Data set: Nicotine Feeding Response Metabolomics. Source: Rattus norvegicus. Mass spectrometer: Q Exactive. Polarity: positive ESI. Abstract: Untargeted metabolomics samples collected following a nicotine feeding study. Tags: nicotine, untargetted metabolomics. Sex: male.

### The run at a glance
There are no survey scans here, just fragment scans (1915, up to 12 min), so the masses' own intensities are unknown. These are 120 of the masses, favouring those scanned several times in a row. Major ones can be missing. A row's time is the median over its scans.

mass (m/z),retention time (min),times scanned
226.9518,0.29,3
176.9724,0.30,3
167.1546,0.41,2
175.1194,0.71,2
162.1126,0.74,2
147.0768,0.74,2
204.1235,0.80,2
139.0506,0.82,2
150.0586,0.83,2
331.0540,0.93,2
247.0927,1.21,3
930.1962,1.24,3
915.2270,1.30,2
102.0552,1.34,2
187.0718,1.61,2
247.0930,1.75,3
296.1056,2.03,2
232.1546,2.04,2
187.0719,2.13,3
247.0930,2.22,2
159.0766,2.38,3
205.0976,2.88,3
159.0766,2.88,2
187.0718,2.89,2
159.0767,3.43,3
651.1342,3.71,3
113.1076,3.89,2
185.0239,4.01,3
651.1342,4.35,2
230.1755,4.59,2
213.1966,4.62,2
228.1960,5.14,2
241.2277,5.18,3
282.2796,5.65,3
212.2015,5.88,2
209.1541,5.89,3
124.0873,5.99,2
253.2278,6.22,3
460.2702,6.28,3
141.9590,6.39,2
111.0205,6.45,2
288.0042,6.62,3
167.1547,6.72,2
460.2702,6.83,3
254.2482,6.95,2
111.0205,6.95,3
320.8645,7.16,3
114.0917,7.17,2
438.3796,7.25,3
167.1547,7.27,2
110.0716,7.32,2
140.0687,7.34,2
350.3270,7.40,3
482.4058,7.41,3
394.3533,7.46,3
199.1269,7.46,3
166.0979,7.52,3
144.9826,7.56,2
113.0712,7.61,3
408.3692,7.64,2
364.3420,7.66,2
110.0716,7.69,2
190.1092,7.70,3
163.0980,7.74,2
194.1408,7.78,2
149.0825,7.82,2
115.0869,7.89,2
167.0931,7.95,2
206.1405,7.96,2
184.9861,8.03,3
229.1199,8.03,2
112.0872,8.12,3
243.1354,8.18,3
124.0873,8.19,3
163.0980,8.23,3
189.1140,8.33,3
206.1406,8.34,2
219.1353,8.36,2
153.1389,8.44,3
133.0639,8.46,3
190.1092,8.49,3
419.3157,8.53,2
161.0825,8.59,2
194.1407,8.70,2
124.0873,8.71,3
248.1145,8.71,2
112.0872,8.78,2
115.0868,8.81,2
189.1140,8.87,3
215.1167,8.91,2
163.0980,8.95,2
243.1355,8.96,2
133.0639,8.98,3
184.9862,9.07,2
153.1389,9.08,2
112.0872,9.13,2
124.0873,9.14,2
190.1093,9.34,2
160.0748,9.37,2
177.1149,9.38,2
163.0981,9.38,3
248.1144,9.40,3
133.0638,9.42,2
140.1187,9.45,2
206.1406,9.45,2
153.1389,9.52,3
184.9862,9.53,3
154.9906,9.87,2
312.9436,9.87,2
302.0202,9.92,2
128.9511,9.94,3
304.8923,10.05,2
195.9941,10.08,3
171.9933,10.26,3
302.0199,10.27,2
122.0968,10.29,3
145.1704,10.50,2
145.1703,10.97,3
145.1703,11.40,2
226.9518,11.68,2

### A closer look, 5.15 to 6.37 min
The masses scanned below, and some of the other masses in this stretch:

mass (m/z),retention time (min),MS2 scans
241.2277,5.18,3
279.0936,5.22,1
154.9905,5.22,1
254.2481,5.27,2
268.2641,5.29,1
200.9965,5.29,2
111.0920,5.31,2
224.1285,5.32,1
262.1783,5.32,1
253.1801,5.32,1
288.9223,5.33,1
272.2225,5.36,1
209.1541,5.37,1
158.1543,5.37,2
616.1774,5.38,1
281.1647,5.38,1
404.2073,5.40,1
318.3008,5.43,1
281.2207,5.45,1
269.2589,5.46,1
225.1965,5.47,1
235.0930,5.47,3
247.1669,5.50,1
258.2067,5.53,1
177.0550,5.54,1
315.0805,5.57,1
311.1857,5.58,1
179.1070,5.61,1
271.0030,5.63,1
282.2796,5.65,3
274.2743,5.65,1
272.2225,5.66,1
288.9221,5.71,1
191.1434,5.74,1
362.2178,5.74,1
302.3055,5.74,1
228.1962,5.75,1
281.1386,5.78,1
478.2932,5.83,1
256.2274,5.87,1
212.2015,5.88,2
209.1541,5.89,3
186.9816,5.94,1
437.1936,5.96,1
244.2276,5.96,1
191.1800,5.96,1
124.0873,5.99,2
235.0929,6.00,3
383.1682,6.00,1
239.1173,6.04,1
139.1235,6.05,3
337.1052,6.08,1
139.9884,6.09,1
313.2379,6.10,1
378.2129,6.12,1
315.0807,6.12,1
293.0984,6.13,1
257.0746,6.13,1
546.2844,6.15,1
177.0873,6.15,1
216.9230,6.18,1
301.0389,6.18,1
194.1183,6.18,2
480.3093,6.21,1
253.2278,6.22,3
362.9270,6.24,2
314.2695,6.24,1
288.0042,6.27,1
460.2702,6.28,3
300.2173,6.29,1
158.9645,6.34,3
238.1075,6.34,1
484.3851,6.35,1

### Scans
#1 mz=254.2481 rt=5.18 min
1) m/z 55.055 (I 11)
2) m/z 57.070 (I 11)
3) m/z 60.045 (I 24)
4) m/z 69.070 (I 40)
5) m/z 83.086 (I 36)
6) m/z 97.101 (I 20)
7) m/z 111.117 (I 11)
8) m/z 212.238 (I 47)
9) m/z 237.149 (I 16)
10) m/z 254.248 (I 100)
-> Likely formula C16H31NO ([M+H]+, ion C16H32NO+). (p = 0.79).
Assigned peaks:
254.248 = precursor
212.238 = C14H30N+ (loss of C2H2O)
111.117 = C8H15+
97.101 = C7H13+
83.086 = C6H11+
69.070 = C5H9+
60.045 = C2H6NO+
57.070 = C4H9+
55.055 = C4H7+

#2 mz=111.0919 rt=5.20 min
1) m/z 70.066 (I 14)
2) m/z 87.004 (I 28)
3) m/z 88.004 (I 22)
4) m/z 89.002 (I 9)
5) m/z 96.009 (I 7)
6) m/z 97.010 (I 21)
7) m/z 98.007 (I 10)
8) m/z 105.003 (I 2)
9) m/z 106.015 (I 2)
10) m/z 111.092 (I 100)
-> Tentative composition C6H11N2+. The call may need more than this one scan.

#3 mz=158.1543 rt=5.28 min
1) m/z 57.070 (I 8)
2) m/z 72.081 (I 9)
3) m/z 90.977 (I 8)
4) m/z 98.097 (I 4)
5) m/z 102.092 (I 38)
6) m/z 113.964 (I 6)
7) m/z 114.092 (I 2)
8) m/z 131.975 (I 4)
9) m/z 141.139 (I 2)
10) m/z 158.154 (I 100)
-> Likely formula C9H19NO ([M+H]+, ion C9H20NO+). (p = 0.90).
Candidates for C9H19NO [M+H]+, with the chance of each:
N-(2-methylpropyl)pentanamide, CCCCC(=O)NCC(C)C (0.11)
3-methyl-N-(2-methylpropyl)butanamide, CC(C)CNC(=O)CC(C)C (0.08)
N,N-dibutylformamide, CCCCN(C=O)CCCC (0.04)
other (0.77)
Assigned peaks:
158.154 = precursor
114.092 = C6H12NO+ (loss of C3H8)
102.092 = C5H12NO+ (loss of C4H8)
98.097 = C6H12N+ (loss of C3H8O)
72.081 = C4H10N+ (loss of C5H10O)
57.070 = C4H9+

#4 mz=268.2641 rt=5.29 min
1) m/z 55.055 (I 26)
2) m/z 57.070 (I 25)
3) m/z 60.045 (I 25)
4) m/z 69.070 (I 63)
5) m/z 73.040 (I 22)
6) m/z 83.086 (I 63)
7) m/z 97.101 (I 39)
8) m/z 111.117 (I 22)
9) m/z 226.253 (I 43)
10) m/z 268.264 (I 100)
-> The ion is C17H34NO+. This scan alone may not settle the call. (p = 0.98).
Candidates for C17H33NO [M+H]+, with the chance of each:
N-[(E)-pentadec-2-enyl]acetamide, CCCCCCCCCCCCC=CCNC(C)=O (0.11)
other (0.89)
Assigned peaks:
268.264 = precursor
226.253 = C15H32N+ (loss of C2H2O)
111.117 = C8H15+
97.101 = C7H13+
83.086 = C6H11+
69.070 = C5H9+
60.045 = C2H6NO+
57.070 = C4H9+
55.055 = C4H7+

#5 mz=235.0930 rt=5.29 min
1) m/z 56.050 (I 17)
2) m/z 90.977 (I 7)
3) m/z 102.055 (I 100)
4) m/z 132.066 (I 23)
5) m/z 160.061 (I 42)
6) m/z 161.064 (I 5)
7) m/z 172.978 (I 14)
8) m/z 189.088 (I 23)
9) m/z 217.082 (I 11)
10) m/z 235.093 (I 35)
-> [M+H]+ of C8H14N2O6; best candidate, uncertain: Ethylenediaminetriacetic acid, O=C(O)CNCCN(CC(=O)O)CC(=O)O. (p = 0.70).
Candidates for C8H14N2O6 [M+H]+, with the chance of each:
Ethylenediaminetriacetic acid, O=C(O)CNCCN(CC(=O)O)CC(=O)O (0.70)
other (0.30)
Assigned peaks:
235.093 = precursor
217.082 = C8H13N2O5+ (loss of H2O)
189.088 = C7H13N2O4+ (loss of CH2O2)
160.061 = C6H10NO4+ (loss of C2H5NO2)
132.066 = C5H10NO3+
102.055 = C4H8NO2+
56.050 = C3H6N+

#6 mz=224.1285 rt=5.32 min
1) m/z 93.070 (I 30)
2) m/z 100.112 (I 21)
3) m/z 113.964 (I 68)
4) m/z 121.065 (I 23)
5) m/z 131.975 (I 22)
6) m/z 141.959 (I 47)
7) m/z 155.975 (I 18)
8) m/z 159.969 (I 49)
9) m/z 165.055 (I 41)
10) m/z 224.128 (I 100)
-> Tentative composition C12H18NO3+. The call may need more than this one scan. Much of the strong signal is not assigned to this ion.

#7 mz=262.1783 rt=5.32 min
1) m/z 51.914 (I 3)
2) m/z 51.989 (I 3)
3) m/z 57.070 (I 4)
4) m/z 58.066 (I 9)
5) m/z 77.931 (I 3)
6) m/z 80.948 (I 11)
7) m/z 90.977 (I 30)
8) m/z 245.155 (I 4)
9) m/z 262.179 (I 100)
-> Reads as inorganic or metal-containing ion. This scan alone may not settle the call. (p = 0.78)

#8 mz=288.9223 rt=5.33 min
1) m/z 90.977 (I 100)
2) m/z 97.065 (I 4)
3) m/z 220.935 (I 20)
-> Reads as inorganic or metal-containing ion. (p = 0.80)

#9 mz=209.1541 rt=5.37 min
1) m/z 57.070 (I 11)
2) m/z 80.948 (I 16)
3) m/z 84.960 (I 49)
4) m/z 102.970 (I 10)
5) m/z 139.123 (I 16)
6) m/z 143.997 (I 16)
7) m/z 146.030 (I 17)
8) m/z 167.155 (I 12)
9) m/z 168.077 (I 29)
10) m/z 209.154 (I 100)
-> The ion is C13H21O2+. This scan alone may not settle the call. Much of the strong signal is not assigned to this ion.

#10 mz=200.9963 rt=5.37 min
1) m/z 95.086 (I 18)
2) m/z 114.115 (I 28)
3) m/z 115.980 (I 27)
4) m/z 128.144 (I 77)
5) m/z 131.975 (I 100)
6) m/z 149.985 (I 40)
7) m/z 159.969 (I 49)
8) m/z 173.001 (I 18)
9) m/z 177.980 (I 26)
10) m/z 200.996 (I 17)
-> Reads as inorganic or metal-containing ion. (p = 0.80)

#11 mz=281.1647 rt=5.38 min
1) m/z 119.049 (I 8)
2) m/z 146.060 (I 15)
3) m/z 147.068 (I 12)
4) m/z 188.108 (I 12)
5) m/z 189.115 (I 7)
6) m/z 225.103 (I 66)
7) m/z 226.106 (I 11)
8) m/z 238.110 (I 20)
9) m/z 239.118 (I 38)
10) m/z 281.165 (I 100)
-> Tentative composition C18H21N2O+. (p = 0.73).
Assigned peaks:
281.165 = precursor
239.118 = C15H15N2O+ (loss of C3H6)
238.110 = C15H14N2O+•
225.103 = C14H13N2O+ (loss of C4H8)
189.115 = C12H15NO+•
188.108 = C12H14NO+ (loss of C6H7N)
147.068 = C9H9NO+•
146.060 = C9H8NO+
119.049 = C8H7O+

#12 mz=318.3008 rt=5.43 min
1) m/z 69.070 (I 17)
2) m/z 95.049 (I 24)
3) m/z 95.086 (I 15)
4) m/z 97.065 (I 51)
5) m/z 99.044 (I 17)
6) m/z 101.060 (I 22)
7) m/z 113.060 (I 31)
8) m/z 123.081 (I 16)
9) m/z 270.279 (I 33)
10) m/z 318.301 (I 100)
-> Tentative composition C18H40NO3+. (p = 0.77).
Assigned peaks:
318.301 = precursor
270.279 = C17H36NO+ (loss of CH4O2)
123.081 = C8H11O+
113.060 = C6H9O2+
101.060 = C5H9O2+
99.044 = C5H7O2+
97.065 = C6H9O+
95.086 = C7H11+
95.049 = C6H7O+
69.070 = C5H9+

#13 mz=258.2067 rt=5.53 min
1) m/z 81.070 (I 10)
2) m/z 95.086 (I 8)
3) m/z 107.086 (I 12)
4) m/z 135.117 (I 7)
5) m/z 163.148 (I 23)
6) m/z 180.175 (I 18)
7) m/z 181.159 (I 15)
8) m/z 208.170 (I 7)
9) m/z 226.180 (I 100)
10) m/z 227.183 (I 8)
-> Likely formula C14H27NO3 ([M+H]+, ion C14H28NO3+). (p = 0.96). Class: Fatty Acyls.
Candidates for C14H27NO3 [M+H]+, with the chance of each:
COC(=O)CCCCCCCCCCCC(N)=O (in silico) (0.09)
14-amino-14-oxotetradecanoic acid, NC(=O)CCCCCCCCCCCCC(=O)O (in silico) (0.03)
other (0.88)
Assigned peaks:
226.180 = C13H24NO2+ (loss of CH4O)
208.170 = C13H22NO+
181.159 = C12H21O+ (loss of C2H7NO2)
180.175 = C12H22N+ (loss of C2H6O3)
163.148 = C12H19+
135.117 = C10H15+
107.086 = C8H11+
95.086 = C7H11+
81.070 = C6H9+

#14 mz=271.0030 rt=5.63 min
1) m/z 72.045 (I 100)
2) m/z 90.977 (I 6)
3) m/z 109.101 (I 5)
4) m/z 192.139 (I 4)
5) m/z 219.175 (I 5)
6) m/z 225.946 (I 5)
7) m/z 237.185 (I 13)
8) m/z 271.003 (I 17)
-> Likely formula C10H10N2OS3 ([M+H]+, ion C10H11N2OS3+). (p = 0.91). Class: Benzothiazoles.
Candidates for C10H10N2OS3 [M+H]+, with the chance of each:
CN(C)C(=O)SSc1nc2ccccc2s1 (in silico) (0.20)
other (0.80)
Assigned peaks:
271.003 = precursor
72.045 = C3H6NO+

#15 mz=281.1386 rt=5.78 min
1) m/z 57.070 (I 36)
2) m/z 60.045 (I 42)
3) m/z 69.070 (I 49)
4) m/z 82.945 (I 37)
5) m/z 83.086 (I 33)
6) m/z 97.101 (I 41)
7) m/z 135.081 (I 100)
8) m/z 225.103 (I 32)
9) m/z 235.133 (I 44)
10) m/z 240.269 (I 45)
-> The ion is C15H21O5+. (p = 0.98).
Assigned peaks:
235.133 = C14H19O3+ (loss of CH2O2)
135.081 = C9H11O+
97.101 = C7H13+
83.086 = C6H11+
69.070 = C5H9+
57.070 = C4H9+

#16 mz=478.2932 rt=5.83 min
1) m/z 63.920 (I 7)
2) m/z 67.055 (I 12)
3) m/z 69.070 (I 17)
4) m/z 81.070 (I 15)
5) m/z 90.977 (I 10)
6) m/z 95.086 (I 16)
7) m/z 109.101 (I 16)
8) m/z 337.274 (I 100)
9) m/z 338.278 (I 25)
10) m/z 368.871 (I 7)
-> Level 3: LPE 18:2 | C23H44NO7P | [M+H]+.
Assigned peaks:
337.274 = C21H37O3+
109.101 = C8H13+
95.086 = C7H11+
81.070 = C6H9+
69.070 = C5H9+
67.055 = C5H7+

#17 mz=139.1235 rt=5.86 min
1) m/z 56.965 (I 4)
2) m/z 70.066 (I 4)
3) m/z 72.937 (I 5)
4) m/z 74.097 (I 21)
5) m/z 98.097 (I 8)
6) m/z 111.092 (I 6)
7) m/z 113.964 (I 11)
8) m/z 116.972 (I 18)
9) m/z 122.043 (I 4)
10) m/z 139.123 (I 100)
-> Tentative composition C8H15N2+. The call may need more than this one scan.

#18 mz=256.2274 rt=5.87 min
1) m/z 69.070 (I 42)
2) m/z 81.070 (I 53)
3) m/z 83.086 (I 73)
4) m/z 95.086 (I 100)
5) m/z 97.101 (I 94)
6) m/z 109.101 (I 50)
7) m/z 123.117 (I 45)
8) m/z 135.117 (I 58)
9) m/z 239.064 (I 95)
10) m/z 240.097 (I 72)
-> Tentative composition C15H30NO2+. (p = 0.87).
Assigned peaks:
135.117 = C10H15+
123.117 = C9H15+
109.101 = C8H13+
97.101 = C7H13+
95.086 = C7H11+
83.086 = C6H11+
81.070 = C6H9+
69.070 = C5H9+

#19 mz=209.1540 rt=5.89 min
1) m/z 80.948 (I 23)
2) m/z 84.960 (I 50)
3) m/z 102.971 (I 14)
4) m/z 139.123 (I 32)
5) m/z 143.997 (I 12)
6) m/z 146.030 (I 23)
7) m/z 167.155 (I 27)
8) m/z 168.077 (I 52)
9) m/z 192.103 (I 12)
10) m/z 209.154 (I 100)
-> Tentative composition C13H21O2+. The call may need more than this one scan. Much of the strong signal is not assigned to this ion.

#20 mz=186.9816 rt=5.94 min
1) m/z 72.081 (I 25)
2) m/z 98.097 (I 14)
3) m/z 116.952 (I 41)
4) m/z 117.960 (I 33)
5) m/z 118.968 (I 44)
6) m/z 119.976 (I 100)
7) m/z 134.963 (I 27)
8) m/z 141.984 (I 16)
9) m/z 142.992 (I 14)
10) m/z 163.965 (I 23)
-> Reads as inorganic or metal-containing ion. (p = 0.80)

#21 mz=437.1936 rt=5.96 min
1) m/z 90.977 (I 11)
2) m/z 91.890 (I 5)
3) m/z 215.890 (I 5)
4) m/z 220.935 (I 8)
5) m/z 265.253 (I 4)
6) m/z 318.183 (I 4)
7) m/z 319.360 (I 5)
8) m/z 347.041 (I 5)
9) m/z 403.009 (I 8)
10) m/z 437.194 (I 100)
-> Tentative composition C24H30NaO6+. This scan alone may not settle the call.

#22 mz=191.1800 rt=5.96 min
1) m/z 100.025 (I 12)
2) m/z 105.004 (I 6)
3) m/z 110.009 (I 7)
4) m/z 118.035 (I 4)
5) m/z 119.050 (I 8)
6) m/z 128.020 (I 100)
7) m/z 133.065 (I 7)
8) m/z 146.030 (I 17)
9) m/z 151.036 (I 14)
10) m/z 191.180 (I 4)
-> Tentative composition C14H23+. This scan alone may not settle the call. Much of the strong signal is not assigned to this ion.

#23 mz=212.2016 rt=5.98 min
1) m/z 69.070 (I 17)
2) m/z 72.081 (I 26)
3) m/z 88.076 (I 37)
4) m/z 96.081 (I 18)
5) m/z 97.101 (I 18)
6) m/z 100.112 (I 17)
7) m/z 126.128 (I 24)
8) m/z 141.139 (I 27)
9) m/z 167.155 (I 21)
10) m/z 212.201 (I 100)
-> Likely formula C13H25NO ([M+H]+, ion C13H26NO+). (p = 0.71).
Assigned peaks:
212.201 = precursor
126.128 = C8H16N+ (loss of C5H10O)
100.112 = C6H14N+
97.101 = C7H13+
96.081 = C6H10N+
88.076 = C4H10NO+
72.081 = C4H10N+
69.070 = C5H9+

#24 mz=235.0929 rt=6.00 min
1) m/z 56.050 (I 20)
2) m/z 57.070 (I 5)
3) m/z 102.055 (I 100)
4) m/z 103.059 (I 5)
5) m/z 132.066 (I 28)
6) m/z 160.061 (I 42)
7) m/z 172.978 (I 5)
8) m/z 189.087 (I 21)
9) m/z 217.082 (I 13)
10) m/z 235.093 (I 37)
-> [M+H]+ of C8H14N2O6, probably Ethylenediaminetriacetic acid, O=C(O)CNCCN(CC(=O)O)CC(=O)O. (p = 0.71). Class: Carboxylic acids and derivatives.
Candidates for C8H14N2O6 [M+H]+, with the chance of each:
Ethylenediaminetriacetic acid, O=C(O)CNCCN(CC(=O)O)CC(=O)O (0.71)
other (0.29)
Assigned peaks:
235.093 = precursor
217.082 = C8H13N2O5+ (loss of H2O)
189.087 = C7H13N2O4+ (loss of CH2O2)
160.061 = C6H10NO4+ (loss of C2H5NO2)
132.066 = C5H10NO3+
102.055 = C4H8NO2+
57.070 = C4H9+
56.050 = C3H6N+

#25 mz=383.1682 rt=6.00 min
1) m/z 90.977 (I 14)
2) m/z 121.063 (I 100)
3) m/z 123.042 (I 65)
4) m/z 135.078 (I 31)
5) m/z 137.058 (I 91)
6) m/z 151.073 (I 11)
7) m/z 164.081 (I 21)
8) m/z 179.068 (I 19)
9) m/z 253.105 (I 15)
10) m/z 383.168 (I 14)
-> Tentative composition C17H28NaO8+. This ion alone may not settle the call. (p = 0.85).
Assigned peaks:
383.168 = precursor
253.105 = C11H18NaO5+
179.068 = C8H12NaO3+
151.073 = C7H12NaO2+
137.058 = C6H10NaO2+
135.078 = C7H12NaO+
123.042 = C5H8NaO2+
121.063 = C6H10NaO+

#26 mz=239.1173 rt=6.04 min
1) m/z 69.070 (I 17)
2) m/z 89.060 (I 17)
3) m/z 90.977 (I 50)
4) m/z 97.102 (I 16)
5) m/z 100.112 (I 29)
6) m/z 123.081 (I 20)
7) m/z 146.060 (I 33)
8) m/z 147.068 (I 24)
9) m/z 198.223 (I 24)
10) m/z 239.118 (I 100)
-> Tentative composition C15H15N2O+. The call may need more than this one scan.

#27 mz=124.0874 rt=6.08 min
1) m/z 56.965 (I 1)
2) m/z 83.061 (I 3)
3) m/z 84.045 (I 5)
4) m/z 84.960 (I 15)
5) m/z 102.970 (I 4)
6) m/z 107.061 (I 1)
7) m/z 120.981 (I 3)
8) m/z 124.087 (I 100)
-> Tentative composition C6H10N3+. The call may need more than this one scan.

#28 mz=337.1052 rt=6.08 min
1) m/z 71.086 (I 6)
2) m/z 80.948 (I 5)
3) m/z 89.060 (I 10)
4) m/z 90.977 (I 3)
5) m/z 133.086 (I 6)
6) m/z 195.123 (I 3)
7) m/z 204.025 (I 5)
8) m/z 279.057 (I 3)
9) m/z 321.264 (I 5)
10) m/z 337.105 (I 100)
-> Tentative composition C18H18NaO5+. This ion alone may not settle the call.

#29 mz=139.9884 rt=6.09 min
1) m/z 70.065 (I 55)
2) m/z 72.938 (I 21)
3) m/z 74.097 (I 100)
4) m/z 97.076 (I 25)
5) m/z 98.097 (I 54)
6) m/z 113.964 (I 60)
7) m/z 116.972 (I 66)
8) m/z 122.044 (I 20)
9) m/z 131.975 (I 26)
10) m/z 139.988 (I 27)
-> Reads as inorganic or metal-containing ion. This scan alone may not settle the call. (p = 0.78)

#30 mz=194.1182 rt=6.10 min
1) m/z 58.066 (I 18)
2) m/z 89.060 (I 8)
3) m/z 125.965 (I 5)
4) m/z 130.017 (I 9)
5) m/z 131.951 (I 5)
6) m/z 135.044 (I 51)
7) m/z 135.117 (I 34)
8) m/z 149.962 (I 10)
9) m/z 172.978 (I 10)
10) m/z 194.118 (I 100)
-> Tentative composition C11H16NO2+. (p = 0.80).
Assigned peaks:
194.118 = precursor
135.117 = C10H15+ (loss of CHNO2)
135.044 = C8H7O2+ (loss of C3H9N)
58.066 = C3H8N+

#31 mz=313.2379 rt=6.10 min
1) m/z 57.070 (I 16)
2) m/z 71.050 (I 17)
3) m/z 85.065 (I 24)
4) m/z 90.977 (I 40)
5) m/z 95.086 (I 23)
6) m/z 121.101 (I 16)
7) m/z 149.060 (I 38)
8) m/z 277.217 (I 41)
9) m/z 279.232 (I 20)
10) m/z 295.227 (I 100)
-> The ion is C18H33O4+. (p = 1.00).
Assigned peaks:
295.227 = C18H31O3+ (loss of H2O)
277.217 = C18H29O2+ (loss of 2 H2O)
149.060 = C9H9O2+
121.101 = C9H13+
95.086 = C7H11+
85.065 = C5H9O+
71.050 = C4H7O+
57.070 = C4H9+

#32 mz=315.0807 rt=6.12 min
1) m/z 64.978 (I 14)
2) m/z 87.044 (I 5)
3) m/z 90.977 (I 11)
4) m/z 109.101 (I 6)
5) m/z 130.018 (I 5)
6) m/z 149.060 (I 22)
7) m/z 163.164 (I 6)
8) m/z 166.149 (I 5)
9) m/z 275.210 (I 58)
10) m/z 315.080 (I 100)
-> The ion is C10H16N2NaO8+. This ion alone may not settle the call.

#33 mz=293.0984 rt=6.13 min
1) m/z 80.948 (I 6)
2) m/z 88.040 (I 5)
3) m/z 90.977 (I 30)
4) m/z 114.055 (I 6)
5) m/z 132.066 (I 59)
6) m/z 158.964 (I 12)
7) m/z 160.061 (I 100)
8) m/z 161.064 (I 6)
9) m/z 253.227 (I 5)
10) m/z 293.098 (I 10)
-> [M+H]+ of C10H16N2O8; best candidate, uncertain: EDTA, O=C(O)CN(CCN(CC(=O)O)CC(=O)O)CC(=O)O. (p = 0.64).
Candidates for C10H16N2O8 [M+H]+, with the chance of each:
EDTA, O=C(O)CN(CCN(CC(=O)O)CC(=O)O)CC(=O)O (0.64)
other (0.36)
Assigned peaks:
293.098 = precursor
160.061 = C6H10NO4+
132.066 = C5H10NO3+
114.055 = C5H8NO2+
88.040 = C3H6NO2+

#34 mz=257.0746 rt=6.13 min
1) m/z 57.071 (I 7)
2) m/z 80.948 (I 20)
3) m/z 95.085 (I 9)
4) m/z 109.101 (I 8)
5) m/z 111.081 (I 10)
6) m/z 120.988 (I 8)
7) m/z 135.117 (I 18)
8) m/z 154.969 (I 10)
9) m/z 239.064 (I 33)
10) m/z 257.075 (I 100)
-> [M+Na]+ of C8H14N2O6; best candidate, uncertain: Ethylenediaminetriacetic acid, O=C(O)CNCCN(CC(=O)O)CC(=O)O. (p = 0.59). Class: Carboxylic acids and derivatives. This ion alone may not settle the call.
Assigned peaks:
257.075 = precursor
239.064 = C8H12N2NaO5+ (loss of H2O)
111.081 = C7H11O+
95.085 = C7H11+
57.071 = C4H9+

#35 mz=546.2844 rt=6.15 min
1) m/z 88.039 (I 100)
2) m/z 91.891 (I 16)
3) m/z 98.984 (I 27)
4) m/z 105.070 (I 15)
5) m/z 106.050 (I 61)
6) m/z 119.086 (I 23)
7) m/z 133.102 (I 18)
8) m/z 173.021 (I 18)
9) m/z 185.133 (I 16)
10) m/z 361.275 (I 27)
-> Tentatively the lipid LPS 20:4 (C26H44NO9P, [M+H]+). (p = 0.56).
Assigned peaks:
361.275 = C23H37O3+
185.133 = C14H17+
173.021 = C3H10O6P+
133.102 = C10H13+
119.086 = C9H11+
106.050 = C3H8NO3+
105.070 = C8H9+
98.984 = H4O4P+
88.039 = C3H6NO2+

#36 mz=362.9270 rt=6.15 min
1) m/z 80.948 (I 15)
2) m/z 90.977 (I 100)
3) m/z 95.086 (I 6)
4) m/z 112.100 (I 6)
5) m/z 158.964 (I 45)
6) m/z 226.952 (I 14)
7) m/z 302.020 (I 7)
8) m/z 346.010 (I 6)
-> Reads as salt cluster ion. (p = 0.94)

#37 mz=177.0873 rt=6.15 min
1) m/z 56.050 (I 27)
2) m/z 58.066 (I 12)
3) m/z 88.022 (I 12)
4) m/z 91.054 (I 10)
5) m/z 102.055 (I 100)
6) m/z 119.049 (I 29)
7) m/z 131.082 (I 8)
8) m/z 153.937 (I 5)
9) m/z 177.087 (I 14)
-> [M+H]+ of C6H12N2O4, probably Ethylenediaminediacetic acid, O=C(O)CNCCNCC(=O)O. (p = 0.70). Class: Carboxylic acids and derivatives.
Candidates for C6H12N2O4 [M+H]+, with the chance of each:
Ethylenediaminediacetic acid, O=C(O)CNCCNCC(=O)O (0.70)
2-[2-aminoethyl(carboxymethyl)amino]acetic acid, NCCN(CC(=O)O)CC(=O)O (0.11)
other (0.19)
Assigned peaks:
177.087 = precursor
131.082 = C5H11N2O2+ (loss of CH2O2)
102.055 = C4H8NO2+ (loss of C2H5NO2)
58.066 = C3H8N+
56.050 = C3H6N+

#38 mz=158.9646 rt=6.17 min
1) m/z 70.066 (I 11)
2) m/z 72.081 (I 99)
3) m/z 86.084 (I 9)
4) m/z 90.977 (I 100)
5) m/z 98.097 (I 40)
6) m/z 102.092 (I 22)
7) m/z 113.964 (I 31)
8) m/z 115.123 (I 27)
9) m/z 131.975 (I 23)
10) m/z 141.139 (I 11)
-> Reads as salt cluster ion. This scan alone may not settle the call. (p = 0.78)

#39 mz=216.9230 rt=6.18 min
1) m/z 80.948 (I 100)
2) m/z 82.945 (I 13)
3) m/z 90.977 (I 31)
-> Probably not a sample metabolite as such: salt cluster ion, C2O2ClF3Na3+. (p = 0.97)

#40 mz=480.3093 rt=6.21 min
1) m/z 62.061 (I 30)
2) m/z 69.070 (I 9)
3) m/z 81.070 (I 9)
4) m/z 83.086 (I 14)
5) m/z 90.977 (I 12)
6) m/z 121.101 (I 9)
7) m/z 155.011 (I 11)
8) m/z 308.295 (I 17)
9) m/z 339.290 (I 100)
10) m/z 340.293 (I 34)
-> Fragments are those of a lysophosphatidylethanolamine. Mass fits LPE 18:1, C23H46NO7P, as [M+H]+.
Assigned peaks:
339.290 = C21H39O3+
308.295 = C20H38NO+
155.011 = C3H8O5P+
121.101 = C9H13+
83.086 = C6H11+
81.070 = C6H9+
69.070 = C5H9+
62.061 = C2H8NO+

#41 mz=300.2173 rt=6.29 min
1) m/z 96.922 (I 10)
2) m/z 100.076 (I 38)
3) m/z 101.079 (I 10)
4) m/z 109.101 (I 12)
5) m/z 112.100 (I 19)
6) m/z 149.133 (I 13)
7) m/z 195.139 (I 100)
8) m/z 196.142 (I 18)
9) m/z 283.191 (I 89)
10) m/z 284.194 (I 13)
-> The ion is C16H30NO4+. (p = 1.00).
Assigned peaks:
283.191 = C16H27O4+ (loss of NH3)
195.139 = C12H19O2+
149.133 = C11H17+
109.101 = C8H13+

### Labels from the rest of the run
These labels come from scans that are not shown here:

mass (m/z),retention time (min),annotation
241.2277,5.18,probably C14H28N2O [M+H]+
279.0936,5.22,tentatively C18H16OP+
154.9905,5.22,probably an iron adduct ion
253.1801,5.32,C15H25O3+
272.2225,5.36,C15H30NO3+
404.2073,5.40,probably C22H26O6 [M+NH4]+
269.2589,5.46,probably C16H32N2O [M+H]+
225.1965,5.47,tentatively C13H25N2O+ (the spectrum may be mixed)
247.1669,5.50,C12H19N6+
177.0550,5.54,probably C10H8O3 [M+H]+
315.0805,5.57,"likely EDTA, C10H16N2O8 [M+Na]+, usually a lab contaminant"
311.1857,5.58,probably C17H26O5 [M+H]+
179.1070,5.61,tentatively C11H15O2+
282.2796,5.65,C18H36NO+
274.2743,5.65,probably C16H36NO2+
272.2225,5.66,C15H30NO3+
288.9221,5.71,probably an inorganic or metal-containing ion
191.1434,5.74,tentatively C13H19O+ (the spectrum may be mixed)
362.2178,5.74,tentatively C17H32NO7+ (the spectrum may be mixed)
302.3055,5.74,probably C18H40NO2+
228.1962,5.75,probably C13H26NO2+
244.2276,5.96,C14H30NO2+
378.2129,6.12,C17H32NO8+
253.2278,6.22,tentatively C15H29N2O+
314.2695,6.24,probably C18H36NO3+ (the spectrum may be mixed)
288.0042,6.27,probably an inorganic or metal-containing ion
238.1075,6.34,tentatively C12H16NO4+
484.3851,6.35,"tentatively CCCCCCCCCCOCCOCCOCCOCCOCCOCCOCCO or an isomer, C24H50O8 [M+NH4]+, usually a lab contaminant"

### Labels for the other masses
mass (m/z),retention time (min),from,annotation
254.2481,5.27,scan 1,probably C16H31NO [M+H]+
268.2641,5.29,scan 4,probably C17H34NO+
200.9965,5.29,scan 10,probably an inorganic or metal-containing ion
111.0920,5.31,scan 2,tentatively C6H11N2+
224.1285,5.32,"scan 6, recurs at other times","tentatively C12H18NO3+ (the spectrum may be mixed) (perhaps background, or a peak's tail)"
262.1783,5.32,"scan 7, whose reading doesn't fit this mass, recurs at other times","unassigned (perhaps background, or a peak's tail)"
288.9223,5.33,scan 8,probably an inorganic or metal-containing ion
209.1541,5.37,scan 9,probably C13H21O2+ (the spectrum may be mixed)
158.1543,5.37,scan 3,probably C9H19NO [M+H]+
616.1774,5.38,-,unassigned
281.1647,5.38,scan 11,tentatively C18H21N2O+
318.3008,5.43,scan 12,tentatively C18H40NO3+
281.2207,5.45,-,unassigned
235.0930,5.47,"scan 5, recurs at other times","tentatively Ethylenediaminetriacetic acid, C8H14N2O6 [M+H]+ (perhaps background, or a peak's tail)"
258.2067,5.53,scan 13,probably C14H27NO3 [M+H]+
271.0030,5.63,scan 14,probably C10H10N2OS3 [M+H]+
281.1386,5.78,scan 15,C15H21O5+
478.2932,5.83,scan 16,"LPE 18:2, C23H44NO7P [M+H]+"
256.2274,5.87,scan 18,tentatively C15H30NO2+
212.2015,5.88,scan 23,probably C13H25NO [M+H]+
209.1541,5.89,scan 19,tentatively C13H21O2+ (the spectrum may be mixed)
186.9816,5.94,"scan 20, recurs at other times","probably an inorganic or metal-containing ion (perhaps background, or a peak's tail)"
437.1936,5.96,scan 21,tentatively C24H30NaO6+
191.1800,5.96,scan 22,tentatively C14H23+ (the spectrum may be mixed)
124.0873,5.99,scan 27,tentatively C6H10N3+
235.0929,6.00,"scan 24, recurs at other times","likely Ethylenediaminetriacetic acid, C8H14N2O6 [M+H]+ (perhaps background, or a peak's tail)"
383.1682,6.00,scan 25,tentatively C17H28NaO8+
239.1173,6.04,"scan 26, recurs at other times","tentatively C15H15N2O+ (perhaps background, or a peak's tail)"
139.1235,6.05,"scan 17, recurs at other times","tentatively C8H15N2+ (perhaps background, or a peak's tail)"
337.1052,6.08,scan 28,tentatively C18H18NaO5+
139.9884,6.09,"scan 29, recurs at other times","probably an inorganic or metal-containing ion (perhaps background, or a peak's tail)"
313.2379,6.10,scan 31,C18H33O4+
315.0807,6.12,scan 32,probably C10H16N2NaO8+
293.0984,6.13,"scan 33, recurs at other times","tentatively EDTA, C10H16N2O8 [M+H]+, usually a lab contaminant (perhaps background, or a peak's tail)"
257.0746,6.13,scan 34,"tentatively Ethylenediaminetriacetic acid, C8H14N2O6 [M+Na]+"
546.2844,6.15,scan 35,"tentatively LPS 20:4, C26H44NO9P [M+H]+"
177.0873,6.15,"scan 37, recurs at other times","likely Ethylenediaminediacetic acid, C6H12N2O4 [M+H]+ (perhaps background, or a peak's tail)"
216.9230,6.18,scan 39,probably a salt cluster ion
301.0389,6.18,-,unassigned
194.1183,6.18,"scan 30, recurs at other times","tentatively C11H16NO2+ (perhaps background, or a peak's tail)"
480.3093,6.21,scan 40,"LPE 18:1, C23H46NO7P [M+H]+"
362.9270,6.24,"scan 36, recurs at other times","probably a salt cluster ion (perhaps background, or a peak's tail)"
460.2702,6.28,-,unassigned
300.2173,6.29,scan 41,C16H30NO4+
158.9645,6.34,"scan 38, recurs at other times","probably a salt cluster ion (perhaps background, or a peak's tail)"